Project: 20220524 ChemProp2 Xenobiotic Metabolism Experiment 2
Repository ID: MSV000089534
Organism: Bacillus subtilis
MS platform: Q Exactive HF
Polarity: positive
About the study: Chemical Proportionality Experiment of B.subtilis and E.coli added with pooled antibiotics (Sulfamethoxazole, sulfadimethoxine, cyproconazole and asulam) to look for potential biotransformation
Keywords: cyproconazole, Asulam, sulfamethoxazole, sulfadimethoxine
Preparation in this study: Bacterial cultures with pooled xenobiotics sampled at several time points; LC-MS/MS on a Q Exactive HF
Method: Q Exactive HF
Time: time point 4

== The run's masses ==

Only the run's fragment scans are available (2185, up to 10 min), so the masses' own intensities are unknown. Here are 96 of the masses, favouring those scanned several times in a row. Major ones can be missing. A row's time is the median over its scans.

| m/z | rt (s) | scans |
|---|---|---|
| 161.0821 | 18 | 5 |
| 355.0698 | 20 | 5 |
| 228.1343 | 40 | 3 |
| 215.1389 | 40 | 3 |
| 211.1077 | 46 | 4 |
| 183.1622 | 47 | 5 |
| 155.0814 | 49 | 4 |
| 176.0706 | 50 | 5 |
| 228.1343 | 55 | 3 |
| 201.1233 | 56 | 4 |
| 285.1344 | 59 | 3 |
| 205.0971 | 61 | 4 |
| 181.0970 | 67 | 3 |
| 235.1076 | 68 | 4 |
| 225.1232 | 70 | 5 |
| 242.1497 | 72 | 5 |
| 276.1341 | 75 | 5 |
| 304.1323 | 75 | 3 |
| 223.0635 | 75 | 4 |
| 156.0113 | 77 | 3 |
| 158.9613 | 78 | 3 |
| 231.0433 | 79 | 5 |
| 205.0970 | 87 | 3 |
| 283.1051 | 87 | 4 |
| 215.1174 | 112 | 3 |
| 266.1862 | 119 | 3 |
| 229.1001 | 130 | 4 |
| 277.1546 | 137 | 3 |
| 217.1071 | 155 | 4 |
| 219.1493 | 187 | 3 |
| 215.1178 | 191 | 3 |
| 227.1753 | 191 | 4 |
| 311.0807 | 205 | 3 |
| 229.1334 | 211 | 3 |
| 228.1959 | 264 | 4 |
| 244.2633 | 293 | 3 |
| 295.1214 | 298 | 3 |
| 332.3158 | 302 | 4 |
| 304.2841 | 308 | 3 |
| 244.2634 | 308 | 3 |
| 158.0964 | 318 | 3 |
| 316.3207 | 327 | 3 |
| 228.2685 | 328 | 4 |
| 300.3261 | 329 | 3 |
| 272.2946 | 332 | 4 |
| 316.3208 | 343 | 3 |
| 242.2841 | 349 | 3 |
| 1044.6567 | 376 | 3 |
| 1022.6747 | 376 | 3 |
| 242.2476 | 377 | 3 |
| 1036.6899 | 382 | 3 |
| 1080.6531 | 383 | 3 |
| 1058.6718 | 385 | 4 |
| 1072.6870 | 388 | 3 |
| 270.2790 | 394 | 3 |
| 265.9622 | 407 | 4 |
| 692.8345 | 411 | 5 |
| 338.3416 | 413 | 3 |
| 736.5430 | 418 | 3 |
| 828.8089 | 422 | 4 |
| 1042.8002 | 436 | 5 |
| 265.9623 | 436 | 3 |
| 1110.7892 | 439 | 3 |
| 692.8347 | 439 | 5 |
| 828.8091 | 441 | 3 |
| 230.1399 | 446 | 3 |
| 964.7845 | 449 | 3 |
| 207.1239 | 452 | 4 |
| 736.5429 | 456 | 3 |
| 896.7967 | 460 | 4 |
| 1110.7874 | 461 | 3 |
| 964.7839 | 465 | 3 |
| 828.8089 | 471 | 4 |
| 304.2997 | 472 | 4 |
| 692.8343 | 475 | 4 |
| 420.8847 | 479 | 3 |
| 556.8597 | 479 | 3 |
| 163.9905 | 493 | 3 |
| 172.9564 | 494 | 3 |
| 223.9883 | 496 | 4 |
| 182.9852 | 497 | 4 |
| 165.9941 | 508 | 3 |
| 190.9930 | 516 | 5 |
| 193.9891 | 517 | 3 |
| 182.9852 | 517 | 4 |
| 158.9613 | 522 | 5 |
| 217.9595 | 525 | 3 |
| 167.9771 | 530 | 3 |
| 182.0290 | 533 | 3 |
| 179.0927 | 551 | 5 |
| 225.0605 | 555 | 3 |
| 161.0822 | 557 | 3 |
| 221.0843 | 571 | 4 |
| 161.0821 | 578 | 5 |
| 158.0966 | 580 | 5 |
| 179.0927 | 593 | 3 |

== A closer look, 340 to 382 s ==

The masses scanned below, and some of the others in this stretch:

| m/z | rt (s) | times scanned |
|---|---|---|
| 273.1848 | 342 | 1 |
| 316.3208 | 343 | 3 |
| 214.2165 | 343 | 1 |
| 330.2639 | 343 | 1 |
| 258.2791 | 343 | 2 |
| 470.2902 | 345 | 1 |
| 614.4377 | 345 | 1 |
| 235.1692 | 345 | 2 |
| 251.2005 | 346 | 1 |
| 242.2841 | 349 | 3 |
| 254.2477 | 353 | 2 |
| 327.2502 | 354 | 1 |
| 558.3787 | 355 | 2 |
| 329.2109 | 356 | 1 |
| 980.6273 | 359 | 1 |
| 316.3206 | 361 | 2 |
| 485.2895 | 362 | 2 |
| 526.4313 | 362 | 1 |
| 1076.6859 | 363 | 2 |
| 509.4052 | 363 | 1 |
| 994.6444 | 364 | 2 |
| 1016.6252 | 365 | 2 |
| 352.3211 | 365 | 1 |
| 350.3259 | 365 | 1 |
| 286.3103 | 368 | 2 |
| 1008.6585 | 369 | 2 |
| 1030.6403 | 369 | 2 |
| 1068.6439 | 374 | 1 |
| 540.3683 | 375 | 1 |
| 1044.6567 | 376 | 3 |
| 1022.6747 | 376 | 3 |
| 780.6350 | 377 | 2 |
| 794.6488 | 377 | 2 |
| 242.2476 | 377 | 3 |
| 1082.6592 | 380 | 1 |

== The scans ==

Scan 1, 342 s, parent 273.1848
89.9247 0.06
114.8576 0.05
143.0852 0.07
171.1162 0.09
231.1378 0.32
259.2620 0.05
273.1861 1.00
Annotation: Composition C18H25O2+; not identified further.
Peaks:
143.0852 = C11H11+
171.1162 = C13H15+
231.1378 = C15H19O2+
273.1861 = C18H25O2+ precursor

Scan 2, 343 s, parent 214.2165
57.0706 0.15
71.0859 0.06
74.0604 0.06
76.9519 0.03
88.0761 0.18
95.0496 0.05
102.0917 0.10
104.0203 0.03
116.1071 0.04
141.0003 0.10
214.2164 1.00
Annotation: Ion C13H28NO+, likely [M+H]+ of C13H27NO; structure open.
Structure candidates for C13H27NO [M+H]+, most likely first:
Tridecanamide, CCCCCCCCCCCCC(N)=O (0.50)
something else (0.50)
Peaks:
57.0706 = C4H9+
71.0859 = C5H11+
74.0604 = C3H8NO+
88.0761 = C4H10NO+
102.0917 = C5H12NO+
116.1071 = C6H14NO+
214.2164 = C13H28NO+ precursor

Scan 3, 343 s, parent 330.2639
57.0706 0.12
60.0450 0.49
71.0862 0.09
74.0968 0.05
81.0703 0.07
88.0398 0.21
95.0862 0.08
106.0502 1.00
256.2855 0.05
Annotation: Ion C18H36NO4+, likely [M+H]+ of C18H35NO4; structure open.
Peaks:
57.0706 = C4H9+
60.0450 = C2H6NO+
71.0862 = C5H11+
74.0968 = C4H12N+
81.0703 = C6H9+
88.0398 = C3H6NO2+
95.0862 = C7H11+
106.0502 = C3H8NO3+

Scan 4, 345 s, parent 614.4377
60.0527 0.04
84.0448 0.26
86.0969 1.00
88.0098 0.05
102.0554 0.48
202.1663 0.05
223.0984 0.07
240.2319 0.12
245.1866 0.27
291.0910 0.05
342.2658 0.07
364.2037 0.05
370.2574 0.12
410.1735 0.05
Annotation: Ion C32H60N3O8+, likely [M+H]+ of C32H59N3O8; structure open.
Peaks:
84.0448 = C4H6NO+
86.0969 = C5H12N+
102.0554 = C4H8NO2+
240.2319 = C15H30NO+
245.1866 = C12H25N2O3+

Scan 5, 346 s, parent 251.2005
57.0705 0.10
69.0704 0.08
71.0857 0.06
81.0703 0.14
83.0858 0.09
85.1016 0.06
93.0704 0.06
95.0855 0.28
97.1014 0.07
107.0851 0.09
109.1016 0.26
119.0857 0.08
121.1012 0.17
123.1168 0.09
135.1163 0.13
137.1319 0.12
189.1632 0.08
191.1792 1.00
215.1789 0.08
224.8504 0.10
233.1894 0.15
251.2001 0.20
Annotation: Likely Sclareolide, CC1(C)CCCC2(C)C1CCC1(C)OC(=O)CC12 (C16H26O2, [M+H]+).
Structure candidates for C16H26O2 [M+H]+, most likely first:
Sclareolide, CC1(C)CCCC2(C)C1CCC1(C)OC(=O)CC12 (0.77)
something else (0.23)
Peaks:
57.0705 = C4H9+
69.0704 = C5H9+
71.0857 = C5H11+
81.0703 = C6H9+
83.0858 = C6H11+
85.1016 = C6H13+
93.0704 = C7H9+
95.0855 = C7H11+
97.1014 = C7H13+
107.0851 = C8H11+
109.1016 = C8H13+
119.0857 = C9H11+
121.1012 = C9H13+
123.1168 = C9H15+
135.1163 = C10H15+
137.1319 = C10H17+
189.1632 = C14H21+
191.1792 = C14H23+
215.1789 = C16H23+
233.1894 = C16H25O+
251.2001 = C16H27O2+ precursor

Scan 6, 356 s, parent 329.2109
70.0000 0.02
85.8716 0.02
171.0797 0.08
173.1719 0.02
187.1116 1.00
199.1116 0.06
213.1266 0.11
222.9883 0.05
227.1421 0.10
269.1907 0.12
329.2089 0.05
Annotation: Ion C21H29O3+, likely [M+H]+ of C21H28O3; structure open. Likely class: Prenol lipids.
Structure candidates for C21H28O3 [M+H]+, most likely first:
methyl 7-oxodehydroabietate, COC(=O)C1(C)CCCC2(C)c3ccc(C(C)C)cc3C(=O)CC12 (0.49)
COC(=O)C1(C)CCCC2(C)c3cc(O)c(C(C)C)cc3C=CC12 (0.14)
C=C(C)c1cc(O)cc2c1CCC1C(C)(C(=O)OC)CCCC21C (0.06)
something else (0.31)
Peaks:
171.0797 = C12H11O+
187.1116 = C13H15O+
199.1116 = C14H15O+
213.1266 = C15H17O+
269.1907 = C19H25O+
329.2089 = C21H29O3+ precursor

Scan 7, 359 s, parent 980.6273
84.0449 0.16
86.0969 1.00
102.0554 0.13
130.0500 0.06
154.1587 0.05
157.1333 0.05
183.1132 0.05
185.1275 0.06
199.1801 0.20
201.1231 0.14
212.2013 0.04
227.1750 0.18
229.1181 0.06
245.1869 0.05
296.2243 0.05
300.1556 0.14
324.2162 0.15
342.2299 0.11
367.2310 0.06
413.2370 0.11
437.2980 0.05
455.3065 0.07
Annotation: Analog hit: Surfactin A | CC(C)CCCCCCCC1CC(=O)NC(CCC(=O)O)C(=O)NC(CC(C)C)C(=O)NC(CC(C)C)C(=O)NC(C(C)C)C(=O)NC(CC(=O)O)C(=O)NC(CC(C)C)C(=O)NC(CC(C)C)C(=O)O1 | [M+H]+ | delta -28.0313 | -C2H4. Ion C49H86N7O13+, neutral C49H85N7O13. Treat the relationship as a lead only.
Peaks:
84.0449 = C4H6NO+
86.0969 = C5H12N+
102.0554 = C4H8NO2+
130.0500 = C5H8NO3+
154.1587 = C10H20N+
157.1333 = C8H17N2O+
183.1132 = C9H15N2O2+
199.1801 = C11H23N2O+
201.1231 = C9H17N2O3+
212.2013 = C13H26NO+
227.1750 = C12H23N2O2+
229.1181 = C10H17N2O4+
245.1869 = C12H25N2O3+
300.1556 = C13H22N3O5+
324.2162 = C16H28N4O3+•
342.2299 = C19H28N5O+
367.2310 = C13H31N6O6+
437.2980 = C19H41N4O7+

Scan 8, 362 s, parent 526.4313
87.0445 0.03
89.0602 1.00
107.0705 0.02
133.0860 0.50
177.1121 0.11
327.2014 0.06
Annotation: Ion C27H60NO8+, likely [M+NH4]+ of C27H56O8; structure open.
Structure candidates for C27H56O8 [M+NH4]+, most likely first:
CCCCCCCCCCCCCOCCOCCOCCOCCOCCOCCOCCO (0.19)
CCCCCCCCCCCC(C)OCCOCCOCCOCCOCCOCCOCCO (in silico) (0.10)
something else (0.71)
Peaks:
327.2014 = C14H31O8+

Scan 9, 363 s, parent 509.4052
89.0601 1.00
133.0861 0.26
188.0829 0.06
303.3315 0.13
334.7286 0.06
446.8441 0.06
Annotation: Comes out with scan 8, and together they fit one molecule, C27H56O8, as [M+NH4]+ there and [M+H]+ here. So this ion is probably C27H57O8+.

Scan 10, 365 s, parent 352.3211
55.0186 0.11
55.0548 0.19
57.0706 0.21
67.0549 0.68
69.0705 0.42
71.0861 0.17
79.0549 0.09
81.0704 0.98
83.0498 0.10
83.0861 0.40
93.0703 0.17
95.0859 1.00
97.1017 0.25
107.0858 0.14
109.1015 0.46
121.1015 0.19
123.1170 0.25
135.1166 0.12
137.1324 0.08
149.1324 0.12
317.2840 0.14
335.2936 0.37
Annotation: Composition C22H42NO2+; not identified further.
Peaks:
55.0186 = C3H3O+
55.0548 = C4H7+
57.0706 = C4H9+
67.0549 = C5H7+
69.0705 = C5H9+
71.0861 = C5H11+
79.0549 = C6H7+
81.0704 = C6H9+
83.0498 = C5H7O+
83.0861 = C6H11+
93.0703 = C7H9+
95.0859 = C7H11+
97.1017 = C7H13+
107.0858 = C8H11+
109.1015 = C8H13+
121.1015 = C9H13+
123.1170 = C9H15+
135.1166 = C10H15+
137.1324 = C10H17+
149.1324 = C11H17+
317.2840 = C22H37O+

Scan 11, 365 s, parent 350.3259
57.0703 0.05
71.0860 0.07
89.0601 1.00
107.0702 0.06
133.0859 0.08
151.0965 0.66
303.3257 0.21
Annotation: Ion C19H44NO4+, likely [M+NH4]+ of C19H40O4; structure open.
Structure candidates for C19H40O4 [M+NH4]+, most likely first:
2-[2-(2-tridecoxyethoxy)ethoxy]ethanol, CCCCCCCCCCCCCOCCOCCOCCO (0.50)
2-[2-(2-tridecan-2-yloxyethoxy)ethoxy]ethanol, CCCCCCCCCCCC(C)OCCOCCOCCO (0.09)
something else (0.41)
Peaks:
57.0703 = C4H9+
71.0860 = C5H11+
107.0702 = C4H11O3+
151.0965 = C6H15O4+

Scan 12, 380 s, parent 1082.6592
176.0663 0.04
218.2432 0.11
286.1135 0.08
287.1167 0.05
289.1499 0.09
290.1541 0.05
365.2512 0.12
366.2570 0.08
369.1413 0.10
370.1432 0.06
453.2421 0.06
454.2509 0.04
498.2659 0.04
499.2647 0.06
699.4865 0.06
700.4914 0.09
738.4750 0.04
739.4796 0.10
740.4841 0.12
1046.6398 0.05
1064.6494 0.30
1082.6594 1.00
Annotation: Neutral losses: H2O to 1064.6494, 2 H2O to 1046.6398.

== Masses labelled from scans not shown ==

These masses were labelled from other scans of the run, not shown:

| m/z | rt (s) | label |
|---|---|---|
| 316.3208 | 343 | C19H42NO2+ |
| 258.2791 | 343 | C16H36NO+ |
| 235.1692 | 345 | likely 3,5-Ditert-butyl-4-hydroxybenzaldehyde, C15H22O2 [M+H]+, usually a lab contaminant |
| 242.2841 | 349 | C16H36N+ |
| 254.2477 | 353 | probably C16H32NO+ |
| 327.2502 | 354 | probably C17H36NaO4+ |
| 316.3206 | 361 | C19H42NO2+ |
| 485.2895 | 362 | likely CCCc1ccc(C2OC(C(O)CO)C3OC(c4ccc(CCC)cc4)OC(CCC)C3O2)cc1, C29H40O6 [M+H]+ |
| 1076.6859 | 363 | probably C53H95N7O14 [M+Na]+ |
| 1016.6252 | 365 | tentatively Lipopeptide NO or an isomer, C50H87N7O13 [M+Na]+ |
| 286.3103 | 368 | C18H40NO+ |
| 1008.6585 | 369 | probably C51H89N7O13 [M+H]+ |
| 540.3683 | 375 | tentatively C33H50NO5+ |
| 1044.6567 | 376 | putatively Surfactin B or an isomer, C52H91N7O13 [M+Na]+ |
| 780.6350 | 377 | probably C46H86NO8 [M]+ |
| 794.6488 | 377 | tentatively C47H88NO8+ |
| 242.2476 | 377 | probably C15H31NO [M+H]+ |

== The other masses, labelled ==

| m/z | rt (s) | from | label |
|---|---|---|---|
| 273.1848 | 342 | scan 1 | C18H25O2+ |
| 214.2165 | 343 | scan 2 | probably C13H27NO [M+H]+ |
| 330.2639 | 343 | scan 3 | probably C18H35NO4 [M+H]+ |
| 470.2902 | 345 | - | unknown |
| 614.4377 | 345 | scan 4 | probably C32H59N3O8 [M+H]+ |
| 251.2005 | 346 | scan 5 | likely Sclareolide, C16H26O2 [M+H]+ |
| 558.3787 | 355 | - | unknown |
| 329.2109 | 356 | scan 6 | probably C21H28O3 [M+H]+ |
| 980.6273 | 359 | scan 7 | probably C49H85N7O13 [M+H]+ |
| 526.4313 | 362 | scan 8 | probably C27H56O8 [M+NH4]+, in a PEG-type series, so probably a contaminant |
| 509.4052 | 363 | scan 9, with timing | probably [M+H]+ of the molecule that gives 526.4313 (C27H56O8), in a PEG-type series, so probably a contaminant |
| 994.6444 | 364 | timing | probably [M+H]+ of the molecule that gives 1016.6252 (tentatively Lipopeptide NO or an isomer) |
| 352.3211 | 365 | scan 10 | C22H42NO2+ |
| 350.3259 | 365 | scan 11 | probably C19H40O4 [M+NH4]+, in a PEG-type series, so probably a contaminant |
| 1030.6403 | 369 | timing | probably [M+Na]+ of the molecule that gives 1008.6585 (C51H89N7O13) |
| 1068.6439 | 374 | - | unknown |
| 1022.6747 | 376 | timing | probably [M+H]+ of the molecule that gives 1044.6567 (putatively Surfactin B or an isomer) |
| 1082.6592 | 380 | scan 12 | unknown |

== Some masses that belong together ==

- At 362 s, 2 masses probably come from one molecule, C27H56O8, in a PEG-type series, so probably a contaminant: 526.4313 [M+NH4]+ and 509.4052 [M+H]+.
- At 365 s, 2 masses probably come from one molecule, tentatively Lipopeptide NO or an isomer (C50H87N7O13): 1016.6252 [M+Na]+ and 994.6444 [M+H]+.
- At 369 s, 2 masses probably come from one molecule, C51H89N7O13: 1008.6585 [M+H]+ and 1030.6403 [M+Na]+.
- At 376 s, 2 masses probably come from one molecule, putatively Surfactin B or an isomer (C52H91N7O13): 1044.6567 [M+Na]+ and 1022.6747 [M+H]+.